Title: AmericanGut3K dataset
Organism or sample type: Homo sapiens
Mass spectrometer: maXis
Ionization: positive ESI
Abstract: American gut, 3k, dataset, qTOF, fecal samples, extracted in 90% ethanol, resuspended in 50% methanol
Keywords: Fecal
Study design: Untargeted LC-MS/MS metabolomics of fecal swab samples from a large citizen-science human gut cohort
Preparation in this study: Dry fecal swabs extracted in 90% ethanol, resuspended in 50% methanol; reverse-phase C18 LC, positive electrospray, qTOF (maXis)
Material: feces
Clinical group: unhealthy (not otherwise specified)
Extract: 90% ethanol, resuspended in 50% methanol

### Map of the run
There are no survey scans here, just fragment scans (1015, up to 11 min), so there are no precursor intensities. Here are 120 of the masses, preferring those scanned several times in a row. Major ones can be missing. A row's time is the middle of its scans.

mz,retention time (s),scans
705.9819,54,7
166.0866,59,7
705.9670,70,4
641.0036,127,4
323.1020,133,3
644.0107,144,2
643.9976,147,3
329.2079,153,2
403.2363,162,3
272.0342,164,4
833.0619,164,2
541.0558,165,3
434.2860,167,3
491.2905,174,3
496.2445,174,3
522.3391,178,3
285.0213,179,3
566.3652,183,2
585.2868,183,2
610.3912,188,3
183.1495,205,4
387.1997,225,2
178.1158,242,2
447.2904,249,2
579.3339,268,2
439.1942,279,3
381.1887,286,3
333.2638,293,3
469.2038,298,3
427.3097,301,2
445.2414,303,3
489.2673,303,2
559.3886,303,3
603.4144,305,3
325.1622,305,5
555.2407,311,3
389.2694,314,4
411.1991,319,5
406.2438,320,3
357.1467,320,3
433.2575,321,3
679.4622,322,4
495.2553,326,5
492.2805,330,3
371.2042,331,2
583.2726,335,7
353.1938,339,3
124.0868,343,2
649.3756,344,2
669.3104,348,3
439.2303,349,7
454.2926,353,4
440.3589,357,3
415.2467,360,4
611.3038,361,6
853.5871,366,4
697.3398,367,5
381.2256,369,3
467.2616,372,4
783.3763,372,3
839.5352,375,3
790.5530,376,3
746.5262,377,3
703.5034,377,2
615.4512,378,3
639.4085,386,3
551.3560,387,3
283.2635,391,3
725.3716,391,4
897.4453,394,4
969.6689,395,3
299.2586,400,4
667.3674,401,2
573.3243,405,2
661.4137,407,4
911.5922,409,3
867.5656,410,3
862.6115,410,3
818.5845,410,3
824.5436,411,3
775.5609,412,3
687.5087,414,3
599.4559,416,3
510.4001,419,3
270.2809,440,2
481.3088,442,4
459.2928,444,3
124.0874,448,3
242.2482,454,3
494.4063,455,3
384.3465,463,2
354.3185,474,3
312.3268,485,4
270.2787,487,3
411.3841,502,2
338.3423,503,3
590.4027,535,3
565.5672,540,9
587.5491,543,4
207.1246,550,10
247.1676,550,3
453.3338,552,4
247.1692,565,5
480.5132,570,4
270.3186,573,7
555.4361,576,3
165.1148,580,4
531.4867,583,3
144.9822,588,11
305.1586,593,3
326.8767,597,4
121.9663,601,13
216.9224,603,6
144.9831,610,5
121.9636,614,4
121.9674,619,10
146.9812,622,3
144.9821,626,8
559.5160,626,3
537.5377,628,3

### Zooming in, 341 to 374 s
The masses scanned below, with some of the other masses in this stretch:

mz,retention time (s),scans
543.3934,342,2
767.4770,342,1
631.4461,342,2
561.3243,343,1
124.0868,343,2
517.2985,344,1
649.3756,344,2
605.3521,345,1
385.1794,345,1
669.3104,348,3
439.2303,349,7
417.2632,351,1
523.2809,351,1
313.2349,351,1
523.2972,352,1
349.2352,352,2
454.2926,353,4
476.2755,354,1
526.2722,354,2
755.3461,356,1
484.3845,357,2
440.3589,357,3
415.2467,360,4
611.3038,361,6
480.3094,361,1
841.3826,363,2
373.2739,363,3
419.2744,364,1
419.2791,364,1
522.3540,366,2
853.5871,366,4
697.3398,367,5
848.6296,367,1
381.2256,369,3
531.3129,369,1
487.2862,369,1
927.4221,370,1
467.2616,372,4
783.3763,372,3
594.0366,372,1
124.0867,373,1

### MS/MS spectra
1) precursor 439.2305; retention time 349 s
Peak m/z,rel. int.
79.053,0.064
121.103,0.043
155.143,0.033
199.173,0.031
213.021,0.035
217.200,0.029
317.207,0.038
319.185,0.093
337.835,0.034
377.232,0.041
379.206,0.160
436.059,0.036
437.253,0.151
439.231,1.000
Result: Best ion formula, uncertain: C21H36NaO8+.

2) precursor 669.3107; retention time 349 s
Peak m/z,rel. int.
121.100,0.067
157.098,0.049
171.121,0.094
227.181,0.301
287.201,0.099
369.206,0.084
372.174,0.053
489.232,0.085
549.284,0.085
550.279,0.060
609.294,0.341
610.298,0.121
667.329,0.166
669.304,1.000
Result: Best ion formula, uncertain: C31H50NaO14+. This scan alone may not settle the call.

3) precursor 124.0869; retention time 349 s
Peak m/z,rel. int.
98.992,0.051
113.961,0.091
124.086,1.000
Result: Ion formula C6H10N3+; adduct and structure open. This scan alone may not settle the call.

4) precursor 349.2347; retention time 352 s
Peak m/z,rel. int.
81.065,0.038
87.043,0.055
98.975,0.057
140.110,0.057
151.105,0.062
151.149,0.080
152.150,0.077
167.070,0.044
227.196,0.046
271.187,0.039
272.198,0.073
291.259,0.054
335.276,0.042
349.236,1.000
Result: Best ion formula, uncertain: C21H33O4+. This scan alone may not settle the call.

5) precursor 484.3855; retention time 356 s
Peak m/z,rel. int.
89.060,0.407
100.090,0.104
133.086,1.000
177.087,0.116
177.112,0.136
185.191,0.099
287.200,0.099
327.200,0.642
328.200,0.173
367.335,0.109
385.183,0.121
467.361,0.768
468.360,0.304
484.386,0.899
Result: Best ion formula, uncertain: C24H54NO8+. This scan alone may not settle the call.
Assigned peaks: 484.386 C24H54NO8+ precursor | 327.200 C14H31O8+ | 177.112 C8H17O4+ | 133.086 C6H13O3+ | 89.060 C4H9O2+
Chance of each structure for C24H50O8 [M+NH4]+: CCCCCCCCCCOCCOCCOCCOCCOCCOCCOCCO: 0.24 | not listed: 0.76

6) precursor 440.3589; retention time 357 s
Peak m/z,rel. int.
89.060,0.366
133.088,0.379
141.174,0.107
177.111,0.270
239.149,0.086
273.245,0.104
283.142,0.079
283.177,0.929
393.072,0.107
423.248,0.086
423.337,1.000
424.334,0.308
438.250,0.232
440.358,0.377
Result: Best ion formula, uncertain: C22H50NO7+. This scan alone may not settle the call.

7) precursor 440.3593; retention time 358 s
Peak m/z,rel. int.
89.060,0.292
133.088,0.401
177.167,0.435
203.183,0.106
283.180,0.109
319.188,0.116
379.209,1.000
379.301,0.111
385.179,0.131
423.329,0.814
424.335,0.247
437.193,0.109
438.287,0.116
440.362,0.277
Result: Best ion formula, uncertain: C22H50NO7+. This scan alone may not settle the call.

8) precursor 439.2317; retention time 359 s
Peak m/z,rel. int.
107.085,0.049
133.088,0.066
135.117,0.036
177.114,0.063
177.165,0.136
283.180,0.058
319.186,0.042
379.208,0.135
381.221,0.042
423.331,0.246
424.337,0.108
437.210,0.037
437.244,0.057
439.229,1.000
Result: Best ion formula, uncertain: C21H36NaO8+. This scan alone may not settle the call.

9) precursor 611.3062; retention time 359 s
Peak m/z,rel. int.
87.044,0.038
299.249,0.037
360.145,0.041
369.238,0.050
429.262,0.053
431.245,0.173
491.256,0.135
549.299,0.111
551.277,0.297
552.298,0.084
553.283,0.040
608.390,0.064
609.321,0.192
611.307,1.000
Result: Mass differences fit C6H12O6 to 431.245. By mass alone: 87.044 C4H7O2+.

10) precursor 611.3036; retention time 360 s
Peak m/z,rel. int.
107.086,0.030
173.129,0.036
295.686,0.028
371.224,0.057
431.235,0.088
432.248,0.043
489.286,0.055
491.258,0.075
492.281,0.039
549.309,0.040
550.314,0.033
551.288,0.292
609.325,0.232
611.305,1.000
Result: Best ion formula, uncertain: C29H48NaO12+. This scan alone may not settle the call.

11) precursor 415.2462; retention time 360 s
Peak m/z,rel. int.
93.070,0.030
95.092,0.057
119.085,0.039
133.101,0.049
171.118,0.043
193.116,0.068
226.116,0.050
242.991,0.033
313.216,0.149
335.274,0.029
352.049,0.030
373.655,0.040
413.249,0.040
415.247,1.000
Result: Best ion formula, uncertain: C25H35O5+. This scan alone may not settle the call.

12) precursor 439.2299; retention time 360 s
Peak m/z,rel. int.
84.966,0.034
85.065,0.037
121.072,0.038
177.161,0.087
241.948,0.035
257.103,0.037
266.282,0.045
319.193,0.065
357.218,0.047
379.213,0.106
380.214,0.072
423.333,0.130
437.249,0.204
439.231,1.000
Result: Best ion formula, uncertain: C21H36NaO8+.

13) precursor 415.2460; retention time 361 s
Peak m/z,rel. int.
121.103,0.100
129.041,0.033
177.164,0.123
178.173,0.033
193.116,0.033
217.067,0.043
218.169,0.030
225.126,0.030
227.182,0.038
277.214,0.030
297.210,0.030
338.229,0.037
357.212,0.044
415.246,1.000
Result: Best ion formula, uncertain: C25H35O5+. This scan alone may not settle the call.

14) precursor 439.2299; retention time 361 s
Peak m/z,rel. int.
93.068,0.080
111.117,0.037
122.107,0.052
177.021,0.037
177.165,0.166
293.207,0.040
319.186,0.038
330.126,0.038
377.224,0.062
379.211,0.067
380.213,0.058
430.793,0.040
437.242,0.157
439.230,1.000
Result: Best ion formula, uncertain: C21H36NaO8+.

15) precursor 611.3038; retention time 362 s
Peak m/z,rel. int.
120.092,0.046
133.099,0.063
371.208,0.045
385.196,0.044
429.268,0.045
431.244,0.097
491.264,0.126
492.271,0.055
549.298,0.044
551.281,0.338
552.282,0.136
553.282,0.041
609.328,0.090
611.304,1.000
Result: Best ion formula, uncertain: C29H48NaO12+.
Assigned peaks: 611.304 C29H48NaO12+ precursor | 551.281 C27H44NaO10+ | 491.264 C27H39O8+ | 429.268 C19H41O10+ | 385.196 C21H30NaO5+ | 371.208 C19H31O7+

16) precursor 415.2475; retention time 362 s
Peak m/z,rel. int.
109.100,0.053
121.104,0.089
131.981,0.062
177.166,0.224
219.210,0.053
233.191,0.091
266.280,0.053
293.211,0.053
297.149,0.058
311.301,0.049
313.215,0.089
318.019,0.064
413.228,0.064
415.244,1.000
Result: Best ion formula, uncertain: C25H35O5+. This scan alone may not settle the call.

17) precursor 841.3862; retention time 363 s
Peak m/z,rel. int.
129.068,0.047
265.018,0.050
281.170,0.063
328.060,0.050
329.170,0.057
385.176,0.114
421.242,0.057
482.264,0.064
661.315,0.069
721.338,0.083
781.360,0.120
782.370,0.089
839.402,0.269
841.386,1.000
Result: Best ion formula, uncertain: C41H54N8NaO10+. This scan alone may not settle the call.
Assigned peaks: 841.386 C41H54N8NaO10+ precursor | 781.360 C39H50N8NaO8+

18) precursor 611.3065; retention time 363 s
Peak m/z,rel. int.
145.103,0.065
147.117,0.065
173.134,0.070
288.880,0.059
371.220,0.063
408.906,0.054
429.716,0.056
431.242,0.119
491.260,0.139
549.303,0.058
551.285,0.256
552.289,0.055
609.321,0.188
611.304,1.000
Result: Best ion formula, uncertain: C29H48NaO12+. This scan alone may not settle the call.

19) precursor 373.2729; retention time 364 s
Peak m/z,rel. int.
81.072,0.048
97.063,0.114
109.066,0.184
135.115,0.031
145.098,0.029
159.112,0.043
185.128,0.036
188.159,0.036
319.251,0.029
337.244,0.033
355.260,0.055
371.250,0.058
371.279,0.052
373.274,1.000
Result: Ion formula C24H37O3+; adduct and structure open.

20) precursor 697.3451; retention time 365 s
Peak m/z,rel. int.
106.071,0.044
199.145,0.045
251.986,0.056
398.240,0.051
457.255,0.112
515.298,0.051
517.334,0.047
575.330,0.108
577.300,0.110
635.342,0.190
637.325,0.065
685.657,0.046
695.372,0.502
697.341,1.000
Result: Best ion formula, uncertain: C33H54NaO14+. This scan alone may not settle the call.
Assigned peaks: 697.341 C33H54NaO14+ precursor | 635.342 C32H52NaO11+ | 575.330 C25H51O14+ | 457.255 C25H38NaO6+ | 398.240 C23H35NaO4+• | 251.986 C8H5NaO8+•

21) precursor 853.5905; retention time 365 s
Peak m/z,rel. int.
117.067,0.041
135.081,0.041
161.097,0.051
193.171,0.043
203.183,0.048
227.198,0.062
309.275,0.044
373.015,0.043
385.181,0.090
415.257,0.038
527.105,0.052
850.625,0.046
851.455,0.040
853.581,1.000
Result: Best ion formula, uncertain: C42H86NaO15+. Another ion of the same compound would help confirm this.

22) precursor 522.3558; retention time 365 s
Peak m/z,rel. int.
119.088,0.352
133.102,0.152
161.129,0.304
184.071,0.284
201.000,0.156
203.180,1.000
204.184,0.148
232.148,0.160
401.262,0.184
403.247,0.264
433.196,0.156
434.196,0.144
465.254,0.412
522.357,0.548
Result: Ion formula C26H53NO7P+; adduct and structure open. This scan alone may not settle the call.

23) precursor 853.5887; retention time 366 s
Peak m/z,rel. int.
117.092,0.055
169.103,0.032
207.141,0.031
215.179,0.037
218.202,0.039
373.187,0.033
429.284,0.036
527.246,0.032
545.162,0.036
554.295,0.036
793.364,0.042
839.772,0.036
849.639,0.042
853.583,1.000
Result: Best ion formula, uncertain: C42H86NaO15+. Another ion of the same compound would help confirm this.

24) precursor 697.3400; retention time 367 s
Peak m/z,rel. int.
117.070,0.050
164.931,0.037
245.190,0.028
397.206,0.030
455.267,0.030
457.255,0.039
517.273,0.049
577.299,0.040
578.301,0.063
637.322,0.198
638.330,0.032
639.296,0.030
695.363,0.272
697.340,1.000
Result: Best ion formula, uncertain: C33H54NaO14+. This scan alone may not settle the call.
Assigned peaks: 697.340 C33H54NaO14+ precursor | 578.301 C29H47NaO10+• | 517.273 C27H42NaO8+ | 457.255 C25H38NaO6+ | 397.206 C17H33O10+ | 245.190 C17H25O+ | 117.070 C9H9+

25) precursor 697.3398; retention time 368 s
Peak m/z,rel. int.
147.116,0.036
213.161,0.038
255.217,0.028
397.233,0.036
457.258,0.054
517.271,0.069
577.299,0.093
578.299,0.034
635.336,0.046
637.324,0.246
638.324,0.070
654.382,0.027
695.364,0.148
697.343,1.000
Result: Best ion formula, uncertain: C33H54NaO14+.
Assigned peaks: 697.343 C33H54NaO14+ precursor | 638.324 C31H51NaO12+• | 637.324 C33H49O12+ | 635.336 C32H52NaO11+ | 457.258 C25H38NaO6+ | 397.233 C23H34NaO4+ | 147.116 C11H15+

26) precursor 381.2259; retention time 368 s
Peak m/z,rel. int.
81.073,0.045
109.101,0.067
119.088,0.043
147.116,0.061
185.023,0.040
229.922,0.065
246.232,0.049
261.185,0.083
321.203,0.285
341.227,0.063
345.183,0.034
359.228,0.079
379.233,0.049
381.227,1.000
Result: Best ion formula, uncertain: C19H34NaO6+. This scan alone may not settle the call.
Assigned peaks: 381.227 C19H34NaO6+ precursor | 321.203 C17H30NaO4+ | 261.185 C17H25O2+ | 147.116 C11H15+ | 109.101 C8H13+

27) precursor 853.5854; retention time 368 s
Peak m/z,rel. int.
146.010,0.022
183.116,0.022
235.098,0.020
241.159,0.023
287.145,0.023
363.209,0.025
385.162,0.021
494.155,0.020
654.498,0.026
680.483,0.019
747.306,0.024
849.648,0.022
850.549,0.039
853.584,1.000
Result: Best ion formula, uncertain: C42H86NaO15+. Another ion of the same compound would help confirm this.

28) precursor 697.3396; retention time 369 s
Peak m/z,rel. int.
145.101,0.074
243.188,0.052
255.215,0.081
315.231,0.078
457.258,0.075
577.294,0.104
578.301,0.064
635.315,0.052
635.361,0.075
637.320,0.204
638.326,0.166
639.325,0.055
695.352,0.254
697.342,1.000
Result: Best ion formula, uncertain: C33H54NaO14+. This scan alone may not settle the call.
Assigned peaks: 697.342 C33H54NaO14+ precursor | 577.294 C29H46NaO10+ | 457.258 C25H38NaO6+ | 315.231 C21H31O2+ | 145.101 C11H13+

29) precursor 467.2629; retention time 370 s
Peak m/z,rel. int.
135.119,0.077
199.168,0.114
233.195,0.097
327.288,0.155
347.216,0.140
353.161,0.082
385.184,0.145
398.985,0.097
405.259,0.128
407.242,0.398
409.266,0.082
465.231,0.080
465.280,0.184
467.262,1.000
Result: Best ion formula, uncertain: C23H40NaO8+. This scan alone may not settle the call.

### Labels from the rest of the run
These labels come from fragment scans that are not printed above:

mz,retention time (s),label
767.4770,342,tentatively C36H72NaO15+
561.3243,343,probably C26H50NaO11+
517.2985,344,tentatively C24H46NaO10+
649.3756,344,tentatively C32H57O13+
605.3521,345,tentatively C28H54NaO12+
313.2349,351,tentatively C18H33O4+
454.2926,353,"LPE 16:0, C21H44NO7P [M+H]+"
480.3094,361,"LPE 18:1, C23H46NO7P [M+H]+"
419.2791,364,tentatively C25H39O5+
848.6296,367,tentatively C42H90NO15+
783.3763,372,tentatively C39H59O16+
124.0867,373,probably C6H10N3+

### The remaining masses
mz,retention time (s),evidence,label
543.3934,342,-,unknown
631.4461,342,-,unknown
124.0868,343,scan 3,probably C6H10N3+
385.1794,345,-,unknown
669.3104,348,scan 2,tentatively C31H50NaO14+
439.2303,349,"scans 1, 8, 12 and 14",tentatively C21H36NaO8+
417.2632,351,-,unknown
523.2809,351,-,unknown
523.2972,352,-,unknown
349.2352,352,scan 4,tentatively C21H33O4+
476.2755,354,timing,probably [M+Na]+ of the molecule that gives 454.2926 (LPE 16:0)
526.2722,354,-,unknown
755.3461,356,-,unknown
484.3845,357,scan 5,tentatively C24H54NO8+
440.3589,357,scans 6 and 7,tentatively C22H50NO7+
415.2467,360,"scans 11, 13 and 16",tentatively C25H35O5+
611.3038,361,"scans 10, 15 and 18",tentatively C29H48NaO12+
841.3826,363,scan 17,tentatively C41H54N8NaO10+
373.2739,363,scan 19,probably C24H37O3+
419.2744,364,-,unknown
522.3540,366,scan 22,probably C26H53NO7P+
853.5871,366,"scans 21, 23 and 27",tentatively C42H86NaO15+
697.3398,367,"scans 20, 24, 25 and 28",tentatively C33H54NaO14+
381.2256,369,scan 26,tentatively C19H34NaO6+
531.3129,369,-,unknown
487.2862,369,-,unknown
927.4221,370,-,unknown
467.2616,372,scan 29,tentatively C23H40NaO8+
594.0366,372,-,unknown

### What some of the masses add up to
- At 353 s, 2 masses probably come from one molecule, LPE 16:0 (C21H44NO7P): 454.2926 [M+H]+ and 476.2755 [M+Na]+.